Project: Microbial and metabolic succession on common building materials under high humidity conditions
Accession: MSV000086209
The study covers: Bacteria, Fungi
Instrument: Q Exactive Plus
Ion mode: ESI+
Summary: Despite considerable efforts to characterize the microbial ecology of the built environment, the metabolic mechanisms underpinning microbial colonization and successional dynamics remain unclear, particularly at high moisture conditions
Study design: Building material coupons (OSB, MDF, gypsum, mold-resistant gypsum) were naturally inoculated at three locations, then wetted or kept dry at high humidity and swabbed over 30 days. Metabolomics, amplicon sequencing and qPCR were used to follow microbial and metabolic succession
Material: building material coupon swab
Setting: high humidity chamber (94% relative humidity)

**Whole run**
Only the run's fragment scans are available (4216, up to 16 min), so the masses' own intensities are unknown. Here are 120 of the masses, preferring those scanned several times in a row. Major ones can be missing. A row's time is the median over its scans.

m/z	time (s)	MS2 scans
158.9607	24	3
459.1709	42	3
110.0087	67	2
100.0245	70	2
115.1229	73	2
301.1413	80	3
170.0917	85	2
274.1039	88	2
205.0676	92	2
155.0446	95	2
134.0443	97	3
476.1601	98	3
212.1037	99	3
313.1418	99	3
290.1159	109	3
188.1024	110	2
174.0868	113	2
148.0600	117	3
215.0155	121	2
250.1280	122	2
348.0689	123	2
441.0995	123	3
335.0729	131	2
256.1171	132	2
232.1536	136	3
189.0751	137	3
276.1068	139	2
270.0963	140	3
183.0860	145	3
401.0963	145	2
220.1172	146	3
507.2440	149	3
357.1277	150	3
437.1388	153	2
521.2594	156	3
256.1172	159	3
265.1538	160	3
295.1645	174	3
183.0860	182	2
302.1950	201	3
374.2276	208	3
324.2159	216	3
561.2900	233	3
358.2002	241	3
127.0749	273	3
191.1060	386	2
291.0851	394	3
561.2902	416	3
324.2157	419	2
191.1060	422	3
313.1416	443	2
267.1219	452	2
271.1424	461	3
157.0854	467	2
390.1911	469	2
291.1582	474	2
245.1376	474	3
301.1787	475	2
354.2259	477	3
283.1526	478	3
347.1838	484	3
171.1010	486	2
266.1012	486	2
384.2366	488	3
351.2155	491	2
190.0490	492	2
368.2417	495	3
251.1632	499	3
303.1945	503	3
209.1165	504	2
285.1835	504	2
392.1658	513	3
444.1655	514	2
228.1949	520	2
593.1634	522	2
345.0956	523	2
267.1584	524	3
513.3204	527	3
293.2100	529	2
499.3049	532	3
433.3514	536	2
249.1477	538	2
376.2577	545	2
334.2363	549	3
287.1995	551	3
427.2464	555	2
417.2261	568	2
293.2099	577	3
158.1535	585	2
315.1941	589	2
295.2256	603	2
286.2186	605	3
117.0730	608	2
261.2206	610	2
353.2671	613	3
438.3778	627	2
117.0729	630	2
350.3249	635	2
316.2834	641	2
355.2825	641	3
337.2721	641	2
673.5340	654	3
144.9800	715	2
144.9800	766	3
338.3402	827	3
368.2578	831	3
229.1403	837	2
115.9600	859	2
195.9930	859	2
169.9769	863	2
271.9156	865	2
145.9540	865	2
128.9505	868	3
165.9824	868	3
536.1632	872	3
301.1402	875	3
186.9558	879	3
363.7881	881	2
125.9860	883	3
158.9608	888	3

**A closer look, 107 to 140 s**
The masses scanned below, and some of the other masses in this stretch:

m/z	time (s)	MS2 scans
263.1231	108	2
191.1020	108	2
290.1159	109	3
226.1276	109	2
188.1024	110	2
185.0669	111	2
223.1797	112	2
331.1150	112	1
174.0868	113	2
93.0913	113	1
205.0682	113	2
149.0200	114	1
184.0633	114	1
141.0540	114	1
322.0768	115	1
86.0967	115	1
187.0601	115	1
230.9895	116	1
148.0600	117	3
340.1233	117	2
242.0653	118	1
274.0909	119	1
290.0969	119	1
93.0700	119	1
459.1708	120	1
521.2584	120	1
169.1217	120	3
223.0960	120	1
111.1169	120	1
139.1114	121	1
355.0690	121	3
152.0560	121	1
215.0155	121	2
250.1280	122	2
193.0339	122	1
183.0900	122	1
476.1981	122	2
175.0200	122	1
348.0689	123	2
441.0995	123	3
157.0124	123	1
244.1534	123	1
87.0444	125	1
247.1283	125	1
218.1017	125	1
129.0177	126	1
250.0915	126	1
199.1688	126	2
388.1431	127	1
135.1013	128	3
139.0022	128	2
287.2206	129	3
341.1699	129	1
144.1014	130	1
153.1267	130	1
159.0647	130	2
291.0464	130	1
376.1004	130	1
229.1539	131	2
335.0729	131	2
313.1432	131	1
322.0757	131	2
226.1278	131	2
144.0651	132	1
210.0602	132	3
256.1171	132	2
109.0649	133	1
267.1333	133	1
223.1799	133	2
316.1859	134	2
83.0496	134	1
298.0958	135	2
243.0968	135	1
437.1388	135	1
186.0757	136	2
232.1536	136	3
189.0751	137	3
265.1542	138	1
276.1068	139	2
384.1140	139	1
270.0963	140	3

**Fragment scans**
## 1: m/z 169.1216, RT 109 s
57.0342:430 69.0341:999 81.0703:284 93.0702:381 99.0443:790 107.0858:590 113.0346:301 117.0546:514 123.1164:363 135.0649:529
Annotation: Ion formula C10H17O2+; adduct and structure open.
Peak assignments: m/z 57.0342 C3H5O+ (loss of C7H12O); m/z 69.0341 C4H5O+ (loss of C6H12O); m/z 81.0703 C6H9+ (loss of C4H8O2); m/z 93.0702 C7H9+ (loss of C3H8O2); m/z 99.0443 C5H7O2+ (loss of C5H10); m/z 107.0858 C8H11+ (loss of C2H6O2); m/z 123.1164 C9H15+ (loss of CH2O2)

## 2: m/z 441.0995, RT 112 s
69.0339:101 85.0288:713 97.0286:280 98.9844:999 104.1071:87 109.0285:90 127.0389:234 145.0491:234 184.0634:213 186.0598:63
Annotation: Ion C12H26O15P+, likely [M+H]+ of C12H25O15P; structure open.
Peak assignments: m/z 69.0339 C4H5O+; m/z 85.0288 C4H5O2+; m/z 97.0286 C5H5O2+; m/z 98.9844 H4O4P+; m/z 109.0285 C6H5O2+; m/z 127.0389 C6H7O3+; m/z 145.0491 C6H9O4+

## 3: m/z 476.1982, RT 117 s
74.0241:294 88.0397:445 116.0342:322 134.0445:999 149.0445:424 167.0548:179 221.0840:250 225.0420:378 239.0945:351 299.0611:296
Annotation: By mass alone: 149.0445 C5H9O5+, 116.0342 C4H6NO3+, 88.0397 C3H6NO2+, 74.0241 C2H4NO2+.

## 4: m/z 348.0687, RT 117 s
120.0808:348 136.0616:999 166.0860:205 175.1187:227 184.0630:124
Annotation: [M+H]+ of C10H14N5O7P; probably 3'-AMP, Nc1ncnc2c1ncn2C1OC(CO)C(OP(=O)(O)O)C1O or a near isomer.
Peak assignments: m/z 120.0808 C8H10N+; m/z 136.0616 C5H6N5+

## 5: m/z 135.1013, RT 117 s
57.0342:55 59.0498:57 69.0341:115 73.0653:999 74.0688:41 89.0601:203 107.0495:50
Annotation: Ion formula C6H15O3+; adduct and structure open. Likely class: Organooxygen compounds.
Peak assignments: m/z 57.0342 C3H5O+; m/z 59.0498 C3H7O+ (loss of C3H8O2); m/z 69.0341 C4H5O+; m/z 73.0653 C4H9O+ (loss of C2H6O2); m/z 89.0601 C4H9O2+ (loss of C2H6O)

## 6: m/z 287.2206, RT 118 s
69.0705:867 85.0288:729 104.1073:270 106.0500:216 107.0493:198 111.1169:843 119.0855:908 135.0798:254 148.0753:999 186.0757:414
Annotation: By mass alone: 111.1169 C8H15+, 85.0288 C4H5O2+, 69.0705 C5H9+.

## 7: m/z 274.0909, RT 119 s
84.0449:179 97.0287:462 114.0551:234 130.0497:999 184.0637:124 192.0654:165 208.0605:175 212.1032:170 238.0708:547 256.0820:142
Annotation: Ion formula C11H16NO7+; adduct and structure open.
Chance of each structure for C11H17NO8 [M+H-H2O]+: 0.12 N-Fructosyl pyroglutamate, O=C(O)C1CCC(=O)N1CC1(O)OC(CO)C(O)C1O; 0.07 O=C(O)C1CCC(=O)N1CC1(O)OCC(O)C(O)C1O; 0.04 O=C(CN1C(=O)CCC1C(=O)O)C(O)C(O)C(O)CO; 0.77 not listed
Peak assignments: m/z 84.0449 C4H6NO+ (loss of C7H10O6); m/z 97.0287 C5H5O2+ (loss of C6H11NO5); m/z 114.0551 C5H8NO2+ (loss of C6H8O5); m/z 130.0497 C5H8NO3+ (loss of C6H8O4); m/z 192.0654 C10H10NO3+; m/z 208.0605 C10H10NO4+; m/z 238.0708 C11H12NO5+ (loss of 2 H2O); m/z 256.0820 C11H14NO6+ (loss of H2O)

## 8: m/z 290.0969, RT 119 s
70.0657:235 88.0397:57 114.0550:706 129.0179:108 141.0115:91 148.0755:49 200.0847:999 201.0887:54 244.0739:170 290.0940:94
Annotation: By mass alone: 114.0550 C5H8NO2+, 88.0397 C3H6NO2+, 70.0657 C4H8N+. Possible markers: 70.0657 (proline immonium).

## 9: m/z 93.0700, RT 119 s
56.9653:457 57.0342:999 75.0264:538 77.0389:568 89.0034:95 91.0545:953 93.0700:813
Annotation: Ion formula C7H9+; adduct and structure open. A better scan would help confirm this.

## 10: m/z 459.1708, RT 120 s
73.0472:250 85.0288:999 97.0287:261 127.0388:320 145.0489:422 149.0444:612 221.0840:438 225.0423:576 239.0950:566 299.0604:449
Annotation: Likely siloxane background ion.

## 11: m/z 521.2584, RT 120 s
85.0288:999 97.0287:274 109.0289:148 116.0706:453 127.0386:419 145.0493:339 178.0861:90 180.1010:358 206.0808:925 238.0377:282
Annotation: By mass alone: 116.0706 C5H10NO2+, 109.0289 C6H5O2+, 97.0287 C5H5O2+, 85.0288 C4H5O2+. Tentative formulas, best first: C25H37N4O8+, score 0.10.

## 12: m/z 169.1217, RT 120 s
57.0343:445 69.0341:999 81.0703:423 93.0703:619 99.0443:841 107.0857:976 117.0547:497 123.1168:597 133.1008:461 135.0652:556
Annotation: Ion formula C10H17O2+; adduct and structure open.
Peak assignments: m/z 57.0343 C3H5O+ (loss of C7H12O); m/z 69.0341 C4H5O+ (loss of C6H12O); m/z 81.0703 C6H9+ (loss of C4H8O2); m/z 93.0703 C7H9+ (loss of C3H8O2); m/z 99.0443 C5H7O2+ (loss of C5H10); m/z 107.0857 C8H11+ (loss of C2H6O2); m/z 123.1168 C9H15+ (loss of CH2O2); m/z 133.1008 C10H13+ (loss of 2 H2O)

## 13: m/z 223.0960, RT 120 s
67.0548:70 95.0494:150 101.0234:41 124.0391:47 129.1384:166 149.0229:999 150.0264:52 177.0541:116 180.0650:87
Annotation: Likely Diethyl phthalate, CCOC(=O)c1ccccc1C(=O)OCC (C12H14O4, [M+H]+). Likely class: Benzene and substituted derivatives.
Chance of each structure for C12H14O4 [M+H]+: 0.76 Diethyl phthalate, CCOC(=O)c1ccccc1C(=O)OCC; 0.24 not listed
Peak assignments: m/z 67.0548 C5H7+ (loss of C7H8O4); m/z 95.0494 C6H7O+ (loss of C6H8O3); m/z 101.0234 C4H5O3+ (loss of C8H10O); m/z 149.0229 C8H5O3+ (loss of C4H10O); m/z 177.0541 C10H9O3+ (loss of C2H6O)

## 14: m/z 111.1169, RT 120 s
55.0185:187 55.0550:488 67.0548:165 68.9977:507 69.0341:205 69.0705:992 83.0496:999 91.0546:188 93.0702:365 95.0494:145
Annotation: Ion formula probably C8H15+.

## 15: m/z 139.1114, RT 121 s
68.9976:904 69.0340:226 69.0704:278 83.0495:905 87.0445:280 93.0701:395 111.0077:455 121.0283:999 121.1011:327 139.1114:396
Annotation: Ion C9H15O+, likely [M+H]+ of C9H14O; structure open.

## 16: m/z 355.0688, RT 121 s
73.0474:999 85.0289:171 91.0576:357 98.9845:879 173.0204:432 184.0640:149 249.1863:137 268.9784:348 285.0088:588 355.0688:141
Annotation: By mass alone: 85.0289 C4H5O2+.

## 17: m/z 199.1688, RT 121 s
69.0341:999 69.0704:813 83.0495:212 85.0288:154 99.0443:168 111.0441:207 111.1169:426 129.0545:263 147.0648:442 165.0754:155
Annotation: Ion formula C12H23O2+; adduct and structure open.
Peak assignments: m/z 69.0341 C4H5O+ (loss of C8H18O); m/z 69.0704 C5H9+ (loss of C7H14O2); m/z 83.0495 C5H7O+ (loss of C7H16O); m/z 85.0288 C4H5O2+ (loss of C8H18); m/z 99.0443 C5H7O2+ (loss of C7H16); m/z 111.1169 C8H15+ (loss of C4H8O2)

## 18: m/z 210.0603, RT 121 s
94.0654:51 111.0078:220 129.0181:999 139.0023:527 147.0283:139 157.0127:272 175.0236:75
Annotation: Citric acid, C6H8O7, [M+NH4]+, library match (level 2). SMILES O=C(O)CC(O)(CC(=O)O)C(=O)O. Belongs to Carboxylic acids and derivatives.
Peak assignments: m/z 111.0078 C5H3O3+; m/z 129.0181 C5H5O4+; m/z 147.0283 C5H7O5+ (loss of CH5NO2); m/z 157.0127 C6H5O5+ (loss of 2 H2O + NH3); m/z 175.0236 C6H7O6+ (loss of H2O + NH3)

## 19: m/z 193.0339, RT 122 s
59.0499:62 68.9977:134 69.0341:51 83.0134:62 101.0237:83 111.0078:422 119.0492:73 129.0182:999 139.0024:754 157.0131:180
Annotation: Ion C6H9O7+, likely [M+H]+ of C6H8O7; structure open.
Chance of each structure for C6H8O7 [M+H]+: 0.48 Citric acid, O=C(O)CC(O)(CC(=O)O)C(=O)O; 0.06 2-(dioxiran-3-ylmethyl)-2-hydroxybutanedioic acid, O=C(O)CC(O)(CC1OO1)C(=O)O; 0.03 2-[(3R)-3,5,5-trihydroxy-2-oxooxolan-3-yl]acetic acid, O=C(O)CC1(O)CC(O)(O)OC1=O; 0.43 not listed
Peak assignments: m/z 59.0499 C3H7O+ (loss of C3H2O6); m/z 68.9977 C3HO2+ (loss of C3H8O5); m/z 69.0341 C4H5O+ (loss of C2H4O6); m/z 83.0134 C4H3O2+ (loss of C2H6O5); m/z 101.0237 C4H5O3+ (loss of C2H4O4); m/z 111.0078 C5H3O3+; m/z 129.0182 C5H5O4+ (loss of CH2O2 + H2O); m/z 157.0131 C6H5O5+ (loss of 2 H2O)

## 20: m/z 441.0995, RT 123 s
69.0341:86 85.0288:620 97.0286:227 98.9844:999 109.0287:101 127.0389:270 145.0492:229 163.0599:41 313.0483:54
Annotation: Ion C12H26O15P+, likely [M+H]+ of C12H25O15P; structure open.
Peak assignments: m/z 69.0341 C4H5O+; m/z 85.0288 C4H5O2+; m/z 97.0286 C5H5O2+; m/z 98.9844 H4O4P+; m/z 109.0287 C6H5O2+; m/z 127.0389 C6H7O3+; m/z 145.0492 C6H9O4+; m/z 163.0599 C6H11O5+

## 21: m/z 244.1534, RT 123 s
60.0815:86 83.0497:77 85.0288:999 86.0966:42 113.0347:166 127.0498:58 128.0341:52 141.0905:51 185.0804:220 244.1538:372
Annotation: Fragments are those of a acylcarnitine. Mass fits CAR 5:1, C12H21NO4, as [M+H]+.
Peak assignments: m/z 60.0815 C3H10N+ (loss of C9H12O4); m/z 83.0497 C5H7O+ (loss of C7H15NO3); m/z 85.0288 C4H5O2+ (loss of C8H17NO2); m/z 86.0966 C5H12N+ (loss of C7H10O4); m/z 128.0341 C5H6NO3+ (loss of C7H16O); m/z 141.0905 C8H13O2+ (loss of C4H9NO2); m/z 185.0804 C9H13O4+ (loss of C3H9N); m/z 244.1538 precursor

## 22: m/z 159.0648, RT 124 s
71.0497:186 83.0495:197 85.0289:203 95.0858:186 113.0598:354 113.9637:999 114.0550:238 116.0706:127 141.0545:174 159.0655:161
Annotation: Ion C7H11O4+, likely [M+H]+ of C7H10O4; structure open.

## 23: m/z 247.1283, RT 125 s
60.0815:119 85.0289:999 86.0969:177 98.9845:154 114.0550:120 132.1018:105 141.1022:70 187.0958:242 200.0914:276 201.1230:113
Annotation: Ion C10H19N2O5+, likely [M+H]+ of C10H18N2O5; structure open. Likely class: Carboxylic acids and derivatives.
Peak assignments: m/z 60.0815 C3H10N+ (loss of C7H9NO5); m/z 85.0289 C4H5O2+ (loss of C6H14N2O3); m/z 86.0969 C5H12N+ (loss of C5H7NO5); m/z 114.0550 C5H8NO2+ (loss of C5H11NO3); m/z 132.1018 C6H14NO2+ (loss of C4H5NO3); m/z 141.1022 C7H13N2O+ (loss of C3H6O4); m/z 187.0958 C9H15O4+ (loss of CH4N2O); m/z 200.0914 C9H14NO4+ (loss of CH5NO); m/z 201.1230 C9H17N2O3+ (loss of CH2O2)

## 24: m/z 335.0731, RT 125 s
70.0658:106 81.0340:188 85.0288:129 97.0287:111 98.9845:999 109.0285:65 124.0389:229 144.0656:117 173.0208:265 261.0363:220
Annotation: Neutral losses: C6H10O5 to 173.0208. By mass alone: 144.0656 C6H10NO3+, 109.0285 C6H5O2+, 97.0287 C5H5O2+, 85.0288 C4H5O2+, 81.0340 C5H5O+, 70.0658 C4H8N+.

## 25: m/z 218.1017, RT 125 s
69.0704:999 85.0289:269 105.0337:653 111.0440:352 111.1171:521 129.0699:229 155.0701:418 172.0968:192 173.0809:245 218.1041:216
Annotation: Ion C9H16NO5+, likely [M+H]+ of C9H15NO5; structure open.
Peak assignments: m/z 69.0704 C5H9+ (loss of C4H7NO5); m/z 85.0289 C4H5O2+ (loss of C5H11NO3); m/z 105.0337 C7H5O+; m/z 111.0440 C6H7O2+ (loss of C3H9NO3); m/z 111.1171 C8H15+ (loss of CHNO5); m/z 155.0701 C8H11O3+ (loss of CH5NO2); m/z 172.0968 C8H14NO3+ (loss of CH2O2); m/z 173.0809 C8H13O4+ (loss of CH3NO); m/z 218.1041 precursor

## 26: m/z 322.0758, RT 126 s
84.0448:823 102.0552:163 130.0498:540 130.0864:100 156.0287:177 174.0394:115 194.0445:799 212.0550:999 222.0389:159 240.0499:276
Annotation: Ion C11H16NO10+, likely [M+H]+ of C11H15NO10; structure open. Likely class: Carboxylic acids and derivatives.
Peak assignments: m/z 84.0448 C4H6NO+; m/z 102.0552 C4H8NO2+; m/z 130.0498 C5H8NO3+ (loss of C6H8O7); m/z 130.0864 C6H12NO2+ (loss of C5H4O8); m/z 156.0287 C6H6NO4+ (loss of C5H10O6); m/z 174.0394 C6H8NO5+ (loss of C5H8O5); m/z 194.0445 C9H8NO4+; m/z 212.0550 C9H10NO5+ (loss of C2H6O5); m/z 222.0389 C10H8NO5+; m/z 240.0499 C10H10NO6+

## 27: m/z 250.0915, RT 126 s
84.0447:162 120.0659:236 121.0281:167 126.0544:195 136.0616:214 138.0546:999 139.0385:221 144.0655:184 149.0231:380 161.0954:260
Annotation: Ion formula probably C9H16NO7+.
Chance of each structure for C9H15NO7 [M+H]+: 0.09 CC(=O)NC1C(OC=O)OC(CO)C(O)C1O; 0.05 (5-acetamido-3,4,6-trihydroxyoxan-2-yl)methyl formate, CC(=O)NC1C(O)OC(COC=O)C(O)C1O; 0.86 not listed
Peak assignments: m/z 84.0447 C4H6NO+ (loss of C5H10O6); m/z 120.0659 C4H10NO3+ (loss of C5H6O4); m/z 121.0281 C7H5O2+; m/z 126.0544 C6H8NO2+ (loss of C3H8O5); m/z 138.0546 C7H8NO2+; m/z 139.0385 C7H7O3+; m/z 144.0655 C6H10NO3+ (loss of C3H6O4); m/z 149.0231 C8H5O3+

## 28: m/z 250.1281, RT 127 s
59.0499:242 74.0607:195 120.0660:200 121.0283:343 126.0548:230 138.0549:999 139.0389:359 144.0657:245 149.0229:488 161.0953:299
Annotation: Ion C10H20NO6+, likely [M+H]+ of C10H19NO6; structure open. Likely class: Organooxygen compounds.
Peak assignments: m/z 59.0499 C3H7O+ (loss of C7H13NO5); m/z 74.0607 C3H8NO+ (loss of C7H12O5); m/z 120.0660 C4H10NO3+ (loss of C6H10O3); m/z 121.0283 C7H5O2+; m/z 126.0548 C6H8NO2+; m/z 138.0549 C7H8NO2+; m/z 139.0389 C7H7O3+; m/z 144.0657 C6H10NO3+ (loss of C4H10O3)

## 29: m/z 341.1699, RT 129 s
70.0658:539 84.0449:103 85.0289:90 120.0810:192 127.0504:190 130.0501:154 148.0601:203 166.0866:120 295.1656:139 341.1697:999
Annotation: Ion C16H25N2O6+, likely [M+H]+ of C16H24N2O6; structure open. Likely class: Carboxylic acids and derivatives.
Chance of each structure for C16H24N2O6 [M+H]+: 0.26 Miridesap, O=C(O)C1CCCN1C(=O)CCCCC(=O)N1CCCC1C(=O)O; 0.74 not listed
Peak assignments: m/z 70.0658 C4H8N+; m/z 84.0449 C4H6NO+; m/z 85.0289 C4H5O2+; m/z 120.0810 C8H10N+; m/z 127.0504 C5H7N2O2+; m/z 130.0501 C5H8NO3+; m/z 148.0601 C5H10NO4+ (loss of C11H15NO2); m/z 166.0866 C9H12NO2+ (loss of C7H13NO4); m/z 295.1656 C15H23N2O4+ (loss of CH2O2); m/z 341.1697 precursor

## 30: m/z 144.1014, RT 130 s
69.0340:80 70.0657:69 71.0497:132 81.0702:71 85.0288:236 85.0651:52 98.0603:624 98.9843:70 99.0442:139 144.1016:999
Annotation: Ion formula C7H14NO2+; adduct and structure open.
Peak assignments: m/z 69.0340 C4H5O+ (loss of C3H9NO); m/z 70.0657 C4H8N+ (loss of C3H6O2); m/z 71.0497 C4H7O+ (loss of C3H7NO); m/z 81.0702 C6H9+ (loss of CH5NO2); m/z 85.0288 C4H5O2+ (loss of C3H9N); m/z 85.0651 C5H9O+ (loss of C2H5NO); m/z 98.0603 C5H8NO+ (loss of C2H6O); m/z 99.0442 C5H7O2+ (loss of C2H7N); m/z 144.1016 precursor

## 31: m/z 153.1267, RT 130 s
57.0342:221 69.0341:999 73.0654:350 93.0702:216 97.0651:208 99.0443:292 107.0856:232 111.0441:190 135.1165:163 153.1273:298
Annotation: Ion formula C10H17O+; adduct and structure open.
Peak assignments: m/z 57.0342 C3H5O+ (loss of C7H12); m/z 69.0341 C4H5O+ (loss of C6H12); m/z 73.0654 C4H9O+ (loss of C6H8); m/z 93.0702 C7H9+ (loss of C3H8O); m/z 97.0651 C6H9O+ (loss of C4H8); m/z 107.0856 C8H11+ (loss of C2H6O); m/z 135.1165 C10H15+ (loss of H2O); m/z 153.1273 precursor

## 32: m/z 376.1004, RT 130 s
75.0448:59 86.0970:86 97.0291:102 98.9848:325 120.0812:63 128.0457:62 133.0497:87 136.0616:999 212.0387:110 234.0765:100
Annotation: Ion C12H19N5O7P+, likely [M+H]+ of C12H18N5O7P; structure open. Likely class: Purine nucleotides.
Chance of each structure for C12H18N5O7P [M+H]+: 0.21 CCOP(=O)(O)OCC1OC(n2cnc3c(N)ncnc32)C(O)C1O; 0.79 not listed
Peak assignments: m/z 75.0448 C3H7O2+; m/z 86.0970 C5H12N+; m/z 97.0291 C5H5O2+; m/z 120.0812 C8H10N+; m/z 128.0457 C4H6N3O2+; m/z 133.0497 C5H9O4+; m/z 136.0616 C5H6N5+

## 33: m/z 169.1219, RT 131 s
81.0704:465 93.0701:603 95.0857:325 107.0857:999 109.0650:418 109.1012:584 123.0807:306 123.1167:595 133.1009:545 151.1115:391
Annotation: Ion formula C10H17O2+; adduct and structure open.
Peak assignments: m/z 81.0704 C6H9+ (loss of C4H8O2); m/z 93.0701 C7H9+ (loss of C3H8O2); m/z 95.0857 C7H11+ (loss of C3H6O2); m/z 107.0857 C8H11+ (loss of C2H6O2); m/z 109.0650 C7H9O+ (loss of C3H8O); m/z 109.1012 C8H13+ (loss of C2H4O2); m/z 123.0807 C8H11O+ (loss of C2H6O); m/z 123.1167 C9H15+ (loss of CH2O2); m/z 133.1009 C10H13+ (loss of 2 H2O); m/z 151.1115 C10H15O+ (loss of H2O)

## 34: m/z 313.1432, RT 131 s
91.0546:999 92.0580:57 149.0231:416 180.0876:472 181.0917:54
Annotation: [M+H]+ of C19H20O4: Benzyl butyl phthalate, CCCCOC(=O)c1ccccc1C(=O)OCc1ccccc1, or an isomer much like it. Likely class: Benzene and substituted derivatives.
Chance of each structure for C19H20O4 [M+H]+: 0.47 Benzyl butyl phthalate, CCCCOC(=O)c1ccccc1C(=O)OCc1ccccc1; 0.53 not listed
Peak assignments: m/z 91.0546 C7H7+; m/z 149.0231 C8H5O3+ (loss of C11H16O)

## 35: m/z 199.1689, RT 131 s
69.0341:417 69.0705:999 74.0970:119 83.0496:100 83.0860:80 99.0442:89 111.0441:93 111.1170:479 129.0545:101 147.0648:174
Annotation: Ion formula C12H23O2+; adduct and structure open.
Peak assignments: m/z 69.0341 C4H5O+ (loss of C8H18O); m/z 69.0705 C5H9+ (loss of C7H14O2); m/z 83.0496 C5H7O+ (loss of C7H16O); m/z 83.0860 C6H11+ (loss of C6H12O2); m/z 99.0442 C5H7O2+ (loss of C7H16); m/z 111.1170 C8H15+ (loss of C4H8O2)

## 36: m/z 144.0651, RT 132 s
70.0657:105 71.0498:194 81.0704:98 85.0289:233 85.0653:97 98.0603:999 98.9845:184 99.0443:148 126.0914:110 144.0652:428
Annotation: Ion C6H10NO3+, likely [M+H]+ of C6H9NO3; structure open.
Peak assignments: m/z 70.0657 C4H8N+ (loss of C2H2O3); m/z 71.0498 C4H7O+ (loss of C2H3NO2); m/z 85.0289 C4H5O2+ (loss of C2H5NO); m/z 85.0653 C5H9O+ (loss of CHNO2); m/z 98.0603 C5H8NO+ (loss of CH2O2); m/z 99.0443 C5H7O2+ (loss of CH3NO); m/z 144.0652 precursor

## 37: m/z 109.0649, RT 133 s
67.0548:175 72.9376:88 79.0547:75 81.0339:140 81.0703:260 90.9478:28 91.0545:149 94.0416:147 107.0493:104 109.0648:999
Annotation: Ion formula C7H9O+; adduct and structure open.
Peak assignments: m/z 67.0548 C5H7+ (loss of C2H2O); m/z 79.0547 C6H7+ (loss of CH2O); m/z 81.0339 C5H5O+ (loss of C2H4); m/z 81.0703 C6H9+ (loss of CO); m/z 91.0545 C7H7+ (loss of H2O); m/z 94.0416 C6H6O+•; m/z 109.0648 precursor

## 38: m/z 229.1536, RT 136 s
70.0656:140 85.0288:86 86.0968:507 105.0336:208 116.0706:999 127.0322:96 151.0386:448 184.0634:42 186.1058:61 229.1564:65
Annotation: Ion C11H21N2O3+, likely [M+H]+ of C11H20N2O3; structure open.
Peak assignments: m/z 70.0656 C4H8N+ (loss of C7H13NO3); m/z 85.0288 C4H5O2+ (loss of C7H16N2O); m/z 86.0968 C5H12N+ (loss of C6H9NO3); m/z 105.0336 C7H5O+; m/z 116.0706 C5H10NO2+ (loss of C6H11NO); m/z 229.1564 precursor

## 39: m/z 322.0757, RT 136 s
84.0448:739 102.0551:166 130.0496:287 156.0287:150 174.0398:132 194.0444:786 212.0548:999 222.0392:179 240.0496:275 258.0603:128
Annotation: Ion C11H16NO10+, likely [M+H]+ of C11H15NO10; structure open. Likely class: Carboxylic acids and derivatives.
Peak assignments: m/z 84.0448 C4H6NO+; m/z 102.0551 C4H8NO2+; m/z 130.0496 C5H8NO3+ (loss of C6H8O7); m/z 156.0287 C6H6NO4+ (loss of C5H10O6); m/z 174.0398 C6H8NO5+ (loss of C5H8O5); m/z 194.0444 C9H8NO4+; m/z 212.0548 C9H10NO5+ (loss of C2H6O5); m/z 222.0392 C10H8NO5+; m/z 240.0496 C10H10NO6+; m/z 258.0603 C10H12NO7+ (loss of CH2O2 + H2O)

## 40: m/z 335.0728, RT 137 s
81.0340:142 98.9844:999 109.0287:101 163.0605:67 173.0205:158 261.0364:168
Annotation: Ion C9H20O11P+, likely [M+H]+ of C9H19O11P; structure open.
Chance of each structure for C9H19O11P [M+H]+: 0.39 Glycerylphosphoinositol, O=P(O)(OCC(O)CO)OC1C(O)C(O)C(O)C(O)C1O; 0.04 O=P(O)(OCC(O)CO)OC1OC(CO)C(O)C(O)C1O; 0.03 O=P(O)(OC(CO)CO)OC1C(O)C(O)C(O)C(O)C1O (in silico); 0.54 not listed
Peak assignments: m/z 81.0340 C5H5O+; m/z 98.9844 H4O4P+; m/z 109.0287 C6H5O2+; m/z 163.0605 C6H11O5+ (loss of C3H9O6P); m/z 173.0205 C3H10O6P+ (loss of C6H10O5); m/z 261.0364 C6H14O9P+ (loss of C3H6O2)

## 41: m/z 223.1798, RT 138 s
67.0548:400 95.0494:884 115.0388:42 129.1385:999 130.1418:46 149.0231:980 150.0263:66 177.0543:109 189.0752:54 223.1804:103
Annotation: Ion C13H23N2O+, likely [M+H]+ of C13H22N2O; structure open.
Chance of each structure for C13H22N2O [M+H]+: 0.28 Nigragillin, CC=CC=CC(=O)N1CC(C)N(C)CC1C; 0.10 1-(2,4,6-trimethylpiperazin-1-yl)hexa-2,4-dien-1-one, CC=CC=CC(=O)N1C(C)CN(C)CC1C; 0.62 not listed
Peak assignments: m/z 67.0548 C5H7+ (loss of C8H16N2O); m/z 95.0494 C6H7O+ (loss of C7H16N2); m/z 129.1385 C7H17N2+ (loss of C6H6O); m/z 223.1804 precursor

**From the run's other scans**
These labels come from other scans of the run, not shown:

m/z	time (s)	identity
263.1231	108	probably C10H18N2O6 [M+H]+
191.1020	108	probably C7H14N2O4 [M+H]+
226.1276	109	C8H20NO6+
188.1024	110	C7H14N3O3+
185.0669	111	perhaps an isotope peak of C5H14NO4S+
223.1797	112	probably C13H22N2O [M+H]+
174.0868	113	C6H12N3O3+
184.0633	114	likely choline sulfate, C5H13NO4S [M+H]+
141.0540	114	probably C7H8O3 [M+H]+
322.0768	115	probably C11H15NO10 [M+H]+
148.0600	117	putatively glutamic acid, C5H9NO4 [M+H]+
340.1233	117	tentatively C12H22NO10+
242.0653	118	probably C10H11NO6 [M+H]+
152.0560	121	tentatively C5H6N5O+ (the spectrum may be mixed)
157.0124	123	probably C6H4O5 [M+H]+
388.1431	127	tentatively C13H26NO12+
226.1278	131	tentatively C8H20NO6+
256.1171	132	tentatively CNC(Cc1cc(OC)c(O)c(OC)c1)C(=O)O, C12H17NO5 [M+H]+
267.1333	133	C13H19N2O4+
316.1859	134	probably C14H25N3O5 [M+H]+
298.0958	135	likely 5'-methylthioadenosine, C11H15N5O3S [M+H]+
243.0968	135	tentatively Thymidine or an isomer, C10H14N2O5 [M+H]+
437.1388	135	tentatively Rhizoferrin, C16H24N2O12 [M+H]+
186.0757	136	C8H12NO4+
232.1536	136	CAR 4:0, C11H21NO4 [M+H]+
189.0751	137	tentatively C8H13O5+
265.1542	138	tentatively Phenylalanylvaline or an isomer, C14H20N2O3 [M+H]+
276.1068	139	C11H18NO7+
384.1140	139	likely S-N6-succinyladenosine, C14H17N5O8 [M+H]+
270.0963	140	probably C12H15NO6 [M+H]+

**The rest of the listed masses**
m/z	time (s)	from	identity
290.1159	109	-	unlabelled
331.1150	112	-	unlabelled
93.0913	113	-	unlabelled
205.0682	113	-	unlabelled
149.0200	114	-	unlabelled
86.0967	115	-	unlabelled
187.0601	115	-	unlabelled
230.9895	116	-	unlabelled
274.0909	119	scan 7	C11H16NO7+
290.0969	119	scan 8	unlabelled
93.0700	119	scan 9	probably C7H9+
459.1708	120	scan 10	probably a siloxane background ion
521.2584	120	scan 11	unlabelled
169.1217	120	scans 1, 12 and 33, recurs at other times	C10H17O2+ (perhaps background, or a peak's tail)
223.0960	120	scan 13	likely Diethyl phthalate, C12H14O4 [M+H]+, usually a lab contaminant
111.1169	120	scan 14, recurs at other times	tentatively C8H15+ (perhaps background, or a peak's tail)
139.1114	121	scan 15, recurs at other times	probably C9H14O [M+H]+ (perhaps background, or a peak's tail)
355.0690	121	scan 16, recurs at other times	unlabelled (perhaps background, or a peak's tail)
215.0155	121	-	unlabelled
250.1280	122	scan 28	probably C10H19NO6 [M+H]+
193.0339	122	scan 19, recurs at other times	probably C6H8O7 [M+H]+ (perhaps background, or a peak's tail)
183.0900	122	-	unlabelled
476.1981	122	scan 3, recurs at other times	unlabelled (perhaps background, or a peak's tail)
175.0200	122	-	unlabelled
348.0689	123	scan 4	likely 3'-AMP or an isomer, C10H14N5O7P [M+H]+
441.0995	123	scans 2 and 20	probably C12H25O15P [M+H]+
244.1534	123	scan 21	CAR 5:1, C12H21NO4 [M+H]+
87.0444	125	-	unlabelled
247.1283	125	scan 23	probably C10H18N2O5 [M+H]+
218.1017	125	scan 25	probably C9H15NO5 [M+H]+
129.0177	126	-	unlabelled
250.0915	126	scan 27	tentatively C9H16NO7+
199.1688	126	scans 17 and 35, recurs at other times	C12H23O2+ (perhaps background, or a peak's tail)
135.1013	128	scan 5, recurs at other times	C6H15O3+ (perhaps background, or a peak's tail)
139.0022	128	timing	probably [M+H-H2O]+ of the molecule that gives 157.0124 (C6H4O5)
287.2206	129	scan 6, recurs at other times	unlabelled (perhaps background, or a peak's tail)
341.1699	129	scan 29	probably C16H24N2O6 [M+H]+
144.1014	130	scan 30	C7H14NO2+
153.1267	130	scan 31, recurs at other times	C10H17O+ (perhaps background, or a peak's tail)
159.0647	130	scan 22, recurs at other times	probably C7H10O4 [M+H]+ (perhaps background, or a peak's tail)
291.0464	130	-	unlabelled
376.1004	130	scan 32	probably C12H18N5O7P [M+H]+
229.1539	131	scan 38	probably C11H20N2O3 [M+H]+
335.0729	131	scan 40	probably C9H19O11P [M+H]+
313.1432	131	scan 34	Benzyl butyl phthalate or an isomer, C19H20O4 [M+H]+, usually a lab contaminant
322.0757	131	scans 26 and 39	probably C11H15NO10 [M+H]+
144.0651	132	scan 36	probably C6H9NO3 [M+H]+
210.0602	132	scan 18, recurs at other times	putatively Citric acid, C6H8O7 [M+NH4]+ (perhaps background, or a peak's tail)
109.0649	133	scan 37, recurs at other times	C7H9O+ (perhaps background, or a peak's tail)
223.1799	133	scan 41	probably C13H22N2O [M+H]+
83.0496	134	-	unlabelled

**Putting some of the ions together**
- At 123 s, 2 masses probably come from one molecule, C6H4O5: 157.0124 [M+H]+ and 139.0022 [M+H-H2O]+.